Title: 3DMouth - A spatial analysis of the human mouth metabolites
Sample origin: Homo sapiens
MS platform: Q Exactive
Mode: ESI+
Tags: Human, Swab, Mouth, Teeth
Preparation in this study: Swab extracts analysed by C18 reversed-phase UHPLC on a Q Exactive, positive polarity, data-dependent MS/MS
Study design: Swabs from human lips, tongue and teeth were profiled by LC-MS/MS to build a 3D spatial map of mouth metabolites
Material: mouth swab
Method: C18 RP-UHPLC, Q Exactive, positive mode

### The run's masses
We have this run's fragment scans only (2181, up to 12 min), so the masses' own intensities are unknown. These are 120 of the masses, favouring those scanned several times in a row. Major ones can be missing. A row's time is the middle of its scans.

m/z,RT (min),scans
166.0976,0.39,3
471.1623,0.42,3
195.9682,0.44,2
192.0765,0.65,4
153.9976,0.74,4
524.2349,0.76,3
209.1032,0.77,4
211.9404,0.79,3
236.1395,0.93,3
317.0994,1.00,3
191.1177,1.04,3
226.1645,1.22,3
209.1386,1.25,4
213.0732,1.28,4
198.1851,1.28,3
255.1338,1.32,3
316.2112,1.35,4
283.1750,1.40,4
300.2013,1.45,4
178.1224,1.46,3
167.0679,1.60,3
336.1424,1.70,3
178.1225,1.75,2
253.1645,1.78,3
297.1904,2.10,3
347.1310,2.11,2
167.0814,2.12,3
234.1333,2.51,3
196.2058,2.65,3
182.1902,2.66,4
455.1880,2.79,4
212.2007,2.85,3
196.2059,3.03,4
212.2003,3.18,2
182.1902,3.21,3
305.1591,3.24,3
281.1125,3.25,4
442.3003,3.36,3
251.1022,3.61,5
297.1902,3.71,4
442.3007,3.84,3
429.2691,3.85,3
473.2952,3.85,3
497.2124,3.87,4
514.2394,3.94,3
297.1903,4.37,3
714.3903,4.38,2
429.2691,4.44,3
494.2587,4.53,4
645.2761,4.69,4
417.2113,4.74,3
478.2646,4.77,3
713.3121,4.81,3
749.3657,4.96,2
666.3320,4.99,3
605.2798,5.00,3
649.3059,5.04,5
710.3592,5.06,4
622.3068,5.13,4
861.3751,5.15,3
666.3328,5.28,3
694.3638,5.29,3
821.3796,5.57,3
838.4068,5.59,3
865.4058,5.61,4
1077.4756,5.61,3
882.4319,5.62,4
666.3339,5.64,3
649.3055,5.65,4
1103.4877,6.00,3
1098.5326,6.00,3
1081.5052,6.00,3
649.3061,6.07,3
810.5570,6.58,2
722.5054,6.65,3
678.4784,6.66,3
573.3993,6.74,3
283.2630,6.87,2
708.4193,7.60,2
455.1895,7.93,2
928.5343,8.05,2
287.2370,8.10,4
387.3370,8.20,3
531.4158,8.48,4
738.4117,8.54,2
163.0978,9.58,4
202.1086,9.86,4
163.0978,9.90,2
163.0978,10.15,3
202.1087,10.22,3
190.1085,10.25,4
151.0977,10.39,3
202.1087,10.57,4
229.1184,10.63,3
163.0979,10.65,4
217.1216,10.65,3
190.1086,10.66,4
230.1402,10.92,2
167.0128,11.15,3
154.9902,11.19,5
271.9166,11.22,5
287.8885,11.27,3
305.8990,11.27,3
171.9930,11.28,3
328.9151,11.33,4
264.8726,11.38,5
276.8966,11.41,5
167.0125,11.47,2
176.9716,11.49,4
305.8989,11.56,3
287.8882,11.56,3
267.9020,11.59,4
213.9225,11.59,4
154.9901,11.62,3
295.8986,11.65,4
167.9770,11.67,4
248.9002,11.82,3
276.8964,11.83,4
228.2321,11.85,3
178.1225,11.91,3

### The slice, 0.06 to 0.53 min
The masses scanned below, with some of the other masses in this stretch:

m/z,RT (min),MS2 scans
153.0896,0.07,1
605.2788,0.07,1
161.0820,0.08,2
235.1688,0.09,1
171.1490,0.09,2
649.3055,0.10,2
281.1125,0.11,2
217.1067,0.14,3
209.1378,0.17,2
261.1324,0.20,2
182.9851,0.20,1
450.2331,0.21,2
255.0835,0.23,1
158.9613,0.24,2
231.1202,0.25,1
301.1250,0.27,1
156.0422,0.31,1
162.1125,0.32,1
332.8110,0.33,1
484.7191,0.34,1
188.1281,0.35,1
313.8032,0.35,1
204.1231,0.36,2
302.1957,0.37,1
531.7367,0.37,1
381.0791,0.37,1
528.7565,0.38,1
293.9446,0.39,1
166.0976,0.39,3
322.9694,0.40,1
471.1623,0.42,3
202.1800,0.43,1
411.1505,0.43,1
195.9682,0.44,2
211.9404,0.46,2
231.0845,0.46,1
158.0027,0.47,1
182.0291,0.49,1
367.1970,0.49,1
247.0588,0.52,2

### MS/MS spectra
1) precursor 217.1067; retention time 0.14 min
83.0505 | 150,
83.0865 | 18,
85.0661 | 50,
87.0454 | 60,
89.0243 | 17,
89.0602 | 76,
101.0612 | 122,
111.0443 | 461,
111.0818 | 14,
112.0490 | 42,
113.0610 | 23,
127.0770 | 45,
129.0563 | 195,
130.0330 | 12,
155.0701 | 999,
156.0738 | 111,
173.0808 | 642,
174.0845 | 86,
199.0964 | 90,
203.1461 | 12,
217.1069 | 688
Ion formula probably C10H17O5+. This scan alone may not settle the call.
Annotated peaks: 89.0602 C4H9O2+; 111.0443 C6H7O2+; 173.0808 C8H13O4+ loss of C2H4O; 199.0964 C10H15O4+ loss of H2O; 217.1069 C10H17O5+ precursor

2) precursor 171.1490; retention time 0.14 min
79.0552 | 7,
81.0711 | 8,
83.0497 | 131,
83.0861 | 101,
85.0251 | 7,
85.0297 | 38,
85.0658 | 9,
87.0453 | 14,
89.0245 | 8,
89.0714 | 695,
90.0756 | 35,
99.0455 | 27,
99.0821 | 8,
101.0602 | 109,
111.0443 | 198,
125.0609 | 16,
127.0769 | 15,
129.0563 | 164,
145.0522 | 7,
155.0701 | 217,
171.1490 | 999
Ion formula probably C9H19N2O+.
Annotated peaks: 83.0497 C5H7O+ loss of C4H12N2; 83.0861 C6H11+ loss of C3H8N2O; 89.0714 C3H9N2O+ loss of C6H10; 171.1490 C9H19N2O+ precursor
Structure candidates for C9H18N2O [M+H]+, most likely first: 2-amino-N-cyclohexylpropanamide, CC(N)C(=O)NC1CCCCC1 (8%); 3-Cyclohexyl-1,1-dimethylurea, CN(C)C(=O)NC1CCCCC1 (6%); something else (86%)

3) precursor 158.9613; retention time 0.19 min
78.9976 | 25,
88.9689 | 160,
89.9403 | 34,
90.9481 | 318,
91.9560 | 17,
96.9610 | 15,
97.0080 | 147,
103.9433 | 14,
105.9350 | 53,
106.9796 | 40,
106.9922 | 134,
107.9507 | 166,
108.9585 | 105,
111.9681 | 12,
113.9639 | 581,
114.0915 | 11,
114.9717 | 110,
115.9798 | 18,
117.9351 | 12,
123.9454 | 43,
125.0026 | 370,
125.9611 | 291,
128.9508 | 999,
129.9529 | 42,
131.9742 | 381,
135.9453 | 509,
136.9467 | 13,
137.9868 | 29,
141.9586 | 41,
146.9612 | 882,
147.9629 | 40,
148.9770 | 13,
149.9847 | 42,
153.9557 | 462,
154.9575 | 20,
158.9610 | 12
Likely salt cluster ion.

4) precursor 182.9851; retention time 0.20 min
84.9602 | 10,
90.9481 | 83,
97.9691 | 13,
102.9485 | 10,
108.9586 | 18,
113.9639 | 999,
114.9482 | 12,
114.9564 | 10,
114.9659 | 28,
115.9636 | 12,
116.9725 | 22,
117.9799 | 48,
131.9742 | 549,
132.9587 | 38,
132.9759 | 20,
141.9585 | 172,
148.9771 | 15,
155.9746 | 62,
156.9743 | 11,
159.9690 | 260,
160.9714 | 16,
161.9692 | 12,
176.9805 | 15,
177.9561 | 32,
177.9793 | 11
Likely inorganic or metal-containing ion.

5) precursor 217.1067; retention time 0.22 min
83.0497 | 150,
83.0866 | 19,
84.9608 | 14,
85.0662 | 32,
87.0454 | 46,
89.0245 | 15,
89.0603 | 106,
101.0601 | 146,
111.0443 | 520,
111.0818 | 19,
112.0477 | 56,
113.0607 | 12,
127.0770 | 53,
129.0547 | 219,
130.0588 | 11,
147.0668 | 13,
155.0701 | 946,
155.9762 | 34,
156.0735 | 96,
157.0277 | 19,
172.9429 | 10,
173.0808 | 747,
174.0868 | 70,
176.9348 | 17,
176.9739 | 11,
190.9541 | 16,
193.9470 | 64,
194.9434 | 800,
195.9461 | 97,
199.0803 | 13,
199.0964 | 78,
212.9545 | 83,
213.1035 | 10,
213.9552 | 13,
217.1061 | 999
[M+H]+ of C10H16O5; best candidate, uncertain: Lactone G (AA-DEG), O=C1CCCCC(=O)OCCOCCO1. This scan alone may not settle the call.
Annotated peaks: 83.0497 C5H7O+; 89.0603 C4H9O2+; 101.0601 C5H9O2+; 111.0443 C6H7O2+; 129.0547 C6H9O3+ loss of C4H8O2; 173.0808 C8H13O4+ loss of C2H4O; 199.0964 C10H15O4+ loss of H2O; 217.1061 C10H17O5+ precursor
Structure candidates for C10H16O5 [M+H]+, most likely first: Lactone G (AA-DEG), O=C1CCCCC(=O)OCCOCCO1 (58%); something else (42%)

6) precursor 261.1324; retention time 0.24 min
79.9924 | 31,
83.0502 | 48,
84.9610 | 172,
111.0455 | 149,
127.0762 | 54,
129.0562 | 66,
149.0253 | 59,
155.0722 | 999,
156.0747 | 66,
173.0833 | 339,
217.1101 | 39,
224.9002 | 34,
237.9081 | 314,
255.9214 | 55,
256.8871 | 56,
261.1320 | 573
Probably not a sample metabolite as such: magnesium adduct ion, MgC12H19N3O2+.

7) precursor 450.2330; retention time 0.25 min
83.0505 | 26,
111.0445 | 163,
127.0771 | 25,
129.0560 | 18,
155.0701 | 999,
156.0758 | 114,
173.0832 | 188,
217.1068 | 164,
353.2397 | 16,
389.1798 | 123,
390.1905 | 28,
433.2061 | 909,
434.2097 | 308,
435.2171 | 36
Likely 1,4,7,14,17,20-hexaoxacyclohexacosane-8,13,21,26-tetrone, O=C1CCCCC(=O)OCCOCCOC(=O)CCCCC(=O)OCCOCCO1 (C20H32O10, [M+NH4]+). Likely class: Carboxylic acids and derivatives.
Annotated peaks: 111.0445 C6H7O2+; 173.0832 C11H11NO+•; 217.1068 C10H17O5+; 389.1798 C18H29O9+ loss of C2H7NO; 433.2061 C20H33O10+ loss of NH3
Structure candidates for C20H32O10 [M+NH4]+, most likely first: 1,4,7,14,17,20-hexaoxacyclohexacosane-8,13,21,26-tetrone, O=C1CCCCC(=O)OCCOCCOC(=O)CCCCC(=O)OCCOCCO1 (74%); something else (26%)

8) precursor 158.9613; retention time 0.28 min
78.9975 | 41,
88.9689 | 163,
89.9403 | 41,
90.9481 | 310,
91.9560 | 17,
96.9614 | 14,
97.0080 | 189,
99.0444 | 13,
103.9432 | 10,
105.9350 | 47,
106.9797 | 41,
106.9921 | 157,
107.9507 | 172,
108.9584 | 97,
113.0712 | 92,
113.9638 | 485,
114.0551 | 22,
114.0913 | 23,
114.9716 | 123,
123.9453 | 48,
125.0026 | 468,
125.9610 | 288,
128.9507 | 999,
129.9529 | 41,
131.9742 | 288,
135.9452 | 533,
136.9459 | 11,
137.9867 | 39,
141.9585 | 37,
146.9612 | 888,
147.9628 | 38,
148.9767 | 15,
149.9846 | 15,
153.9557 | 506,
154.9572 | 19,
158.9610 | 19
Likely inorganic or metal-containing ion.

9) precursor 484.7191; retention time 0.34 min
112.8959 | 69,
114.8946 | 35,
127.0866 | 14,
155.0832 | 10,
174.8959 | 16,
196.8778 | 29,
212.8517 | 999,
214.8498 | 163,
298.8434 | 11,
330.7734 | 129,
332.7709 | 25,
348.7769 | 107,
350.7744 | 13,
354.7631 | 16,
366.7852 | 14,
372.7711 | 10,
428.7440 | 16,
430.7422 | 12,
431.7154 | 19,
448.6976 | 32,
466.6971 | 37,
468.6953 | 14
Likely inorganic or metal-containing ion.

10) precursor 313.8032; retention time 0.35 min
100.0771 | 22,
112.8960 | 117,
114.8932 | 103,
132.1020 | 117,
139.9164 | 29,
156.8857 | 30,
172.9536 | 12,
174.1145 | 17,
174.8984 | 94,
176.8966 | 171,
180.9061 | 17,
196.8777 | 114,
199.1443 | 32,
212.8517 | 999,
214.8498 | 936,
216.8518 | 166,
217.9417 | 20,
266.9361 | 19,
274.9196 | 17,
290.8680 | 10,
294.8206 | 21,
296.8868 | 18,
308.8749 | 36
Likely inorganic or metal-containing ion.

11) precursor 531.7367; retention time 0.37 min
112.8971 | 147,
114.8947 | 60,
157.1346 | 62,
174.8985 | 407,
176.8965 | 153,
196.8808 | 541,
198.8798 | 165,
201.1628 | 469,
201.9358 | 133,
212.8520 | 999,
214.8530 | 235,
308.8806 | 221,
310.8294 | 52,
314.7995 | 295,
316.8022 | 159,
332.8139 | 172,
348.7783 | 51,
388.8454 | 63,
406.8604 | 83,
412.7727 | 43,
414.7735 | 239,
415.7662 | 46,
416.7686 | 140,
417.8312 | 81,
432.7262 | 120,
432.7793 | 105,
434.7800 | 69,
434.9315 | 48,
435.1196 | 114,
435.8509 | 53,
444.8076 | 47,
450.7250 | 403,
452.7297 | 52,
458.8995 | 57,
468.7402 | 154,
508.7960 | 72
Likely inorganic or metal-containing ion.

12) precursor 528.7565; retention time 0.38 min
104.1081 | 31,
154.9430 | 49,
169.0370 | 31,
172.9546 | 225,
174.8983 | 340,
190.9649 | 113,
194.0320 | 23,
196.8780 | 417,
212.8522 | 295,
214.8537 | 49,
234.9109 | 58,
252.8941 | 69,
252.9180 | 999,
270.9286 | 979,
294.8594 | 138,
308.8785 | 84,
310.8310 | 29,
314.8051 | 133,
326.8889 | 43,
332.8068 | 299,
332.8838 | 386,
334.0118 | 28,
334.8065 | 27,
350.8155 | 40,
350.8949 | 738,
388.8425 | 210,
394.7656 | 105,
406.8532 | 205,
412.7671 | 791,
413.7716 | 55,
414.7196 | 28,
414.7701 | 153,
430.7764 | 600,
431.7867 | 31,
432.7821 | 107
Likely inorganic or metal-containing ion.

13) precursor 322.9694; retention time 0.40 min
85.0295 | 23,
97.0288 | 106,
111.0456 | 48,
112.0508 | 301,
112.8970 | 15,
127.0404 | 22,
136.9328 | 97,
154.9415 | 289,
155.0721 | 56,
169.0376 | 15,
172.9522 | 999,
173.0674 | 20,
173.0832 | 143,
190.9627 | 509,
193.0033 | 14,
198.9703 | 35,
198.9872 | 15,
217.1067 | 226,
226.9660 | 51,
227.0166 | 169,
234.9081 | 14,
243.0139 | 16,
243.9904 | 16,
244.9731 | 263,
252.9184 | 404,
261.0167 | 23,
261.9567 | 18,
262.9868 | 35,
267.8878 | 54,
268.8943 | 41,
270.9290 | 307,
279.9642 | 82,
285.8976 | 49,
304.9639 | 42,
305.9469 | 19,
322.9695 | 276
Likely inorganic or metal-containing ion.

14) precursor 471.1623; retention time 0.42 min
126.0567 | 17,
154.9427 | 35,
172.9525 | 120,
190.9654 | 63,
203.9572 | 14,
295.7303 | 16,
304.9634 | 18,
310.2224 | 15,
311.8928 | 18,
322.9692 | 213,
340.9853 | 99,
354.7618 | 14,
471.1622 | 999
Ion formula probably C20H32KO10+. This ion alone may not settle the call.

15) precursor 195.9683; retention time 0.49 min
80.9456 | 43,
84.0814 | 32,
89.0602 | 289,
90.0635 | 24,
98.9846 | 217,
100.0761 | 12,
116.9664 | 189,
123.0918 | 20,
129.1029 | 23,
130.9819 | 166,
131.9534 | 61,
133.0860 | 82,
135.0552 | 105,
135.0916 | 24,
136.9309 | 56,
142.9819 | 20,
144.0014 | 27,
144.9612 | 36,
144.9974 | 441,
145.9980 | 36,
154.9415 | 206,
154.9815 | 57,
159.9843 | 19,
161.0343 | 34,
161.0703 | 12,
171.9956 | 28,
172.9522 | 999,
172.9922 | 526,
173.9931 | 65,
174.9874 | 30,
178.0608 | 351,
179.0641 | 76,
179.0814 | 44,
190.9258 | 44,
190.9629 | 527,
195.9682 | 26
Likely inorganic or metal-containing ion. This scan alone may not settle the call.

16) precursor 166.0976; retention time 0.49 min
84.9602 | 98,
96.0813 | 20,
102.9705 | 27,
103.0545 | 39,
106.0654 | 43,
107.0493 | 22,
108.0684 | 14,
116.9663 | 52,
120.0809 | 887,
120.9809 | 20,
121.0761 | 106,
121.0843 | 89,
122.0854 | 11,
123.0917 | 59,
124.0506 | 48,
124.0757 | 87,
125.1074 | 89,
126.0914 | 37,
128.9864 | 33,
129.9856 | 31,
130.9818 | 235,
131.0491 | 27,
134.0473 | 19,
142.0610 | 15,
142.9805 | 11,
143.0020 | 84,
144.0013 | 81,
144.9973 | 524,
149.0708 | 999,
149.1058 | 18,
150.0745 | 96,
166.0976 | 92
C8H12N3O+; most likely C8H11N3O as [M+H]+. No structure assigned.

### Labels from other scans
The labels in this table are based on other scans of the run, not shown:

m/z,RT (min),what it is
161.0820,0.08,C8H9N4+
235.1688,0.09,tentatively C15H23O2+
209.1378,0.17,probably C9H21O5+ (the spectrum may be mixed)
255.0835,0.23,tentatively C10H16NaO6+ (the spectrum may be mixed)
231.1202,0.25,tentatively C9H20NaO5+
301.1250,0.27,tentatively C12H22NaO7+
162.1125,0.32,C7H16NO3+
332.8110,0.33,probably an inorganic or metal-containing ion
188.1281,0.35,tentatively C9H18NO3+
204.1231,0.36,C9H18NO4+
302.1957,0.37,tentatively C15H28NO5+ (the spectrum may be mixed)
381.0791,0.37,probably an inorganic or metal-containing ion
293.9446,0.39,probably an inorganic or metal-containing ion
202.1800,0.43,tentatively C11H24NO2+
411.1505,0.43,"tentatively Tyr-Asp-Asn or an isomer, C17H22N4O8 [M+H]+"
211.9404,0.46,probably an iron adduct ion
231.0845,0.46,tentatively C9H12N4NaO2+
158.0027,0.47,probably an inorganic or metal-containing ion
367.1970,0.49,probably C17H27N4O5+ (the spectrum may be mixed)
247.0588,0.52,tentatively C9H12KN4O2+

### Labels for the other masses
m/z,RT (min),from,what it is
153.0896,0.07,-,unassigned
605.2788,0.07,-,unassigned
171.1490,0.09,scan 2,tentatively C9H19N2O+
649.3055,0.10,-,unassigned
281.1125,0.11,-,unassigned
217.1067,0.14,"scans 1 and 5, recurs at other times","tentatively Lactone G (AA-DEG), C10H16O5 [M+H]+, usually a lab contaminant (perhaps background, or a peak's tail)"
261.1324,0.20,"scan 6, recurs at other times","probably a magnesium adduct ion (perhaps background, or a peak's tail)"
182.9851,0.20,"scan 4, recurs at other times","probably an inorganic or metal-containing ion (perhaps background, or a peak's tail)"
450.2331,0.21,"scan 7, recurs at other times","likely 1,4,7,14,17,20-hexaoxacyclohexacosane-8,13,21,26-tetrone, C20H32O10 [M+NH4]+, usually a lab contaminant (perhaps background, or a peak's tail)"
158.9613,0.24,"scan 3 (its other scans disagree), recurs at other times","probably a salt cluster ion (perhaps background, or a peak's tail)"
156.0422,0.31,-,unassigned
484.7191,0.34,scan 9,probably an inorganic or metal-containing ion
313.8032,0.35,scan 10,probably an inorganic or metal-containing ion
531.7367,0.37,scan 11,probably an inorganic or metal-containing ion
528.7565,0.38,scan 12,probably an inorganic or metal-containing ion
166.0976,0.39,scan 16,probably C8H11N3O [M+H]+
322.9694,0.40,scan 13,probably an inorganic or metal-containing ion
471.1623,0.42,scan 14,tentatively C20H32KO10+
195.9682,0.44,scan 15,probably an inorganic or metal-containing ion
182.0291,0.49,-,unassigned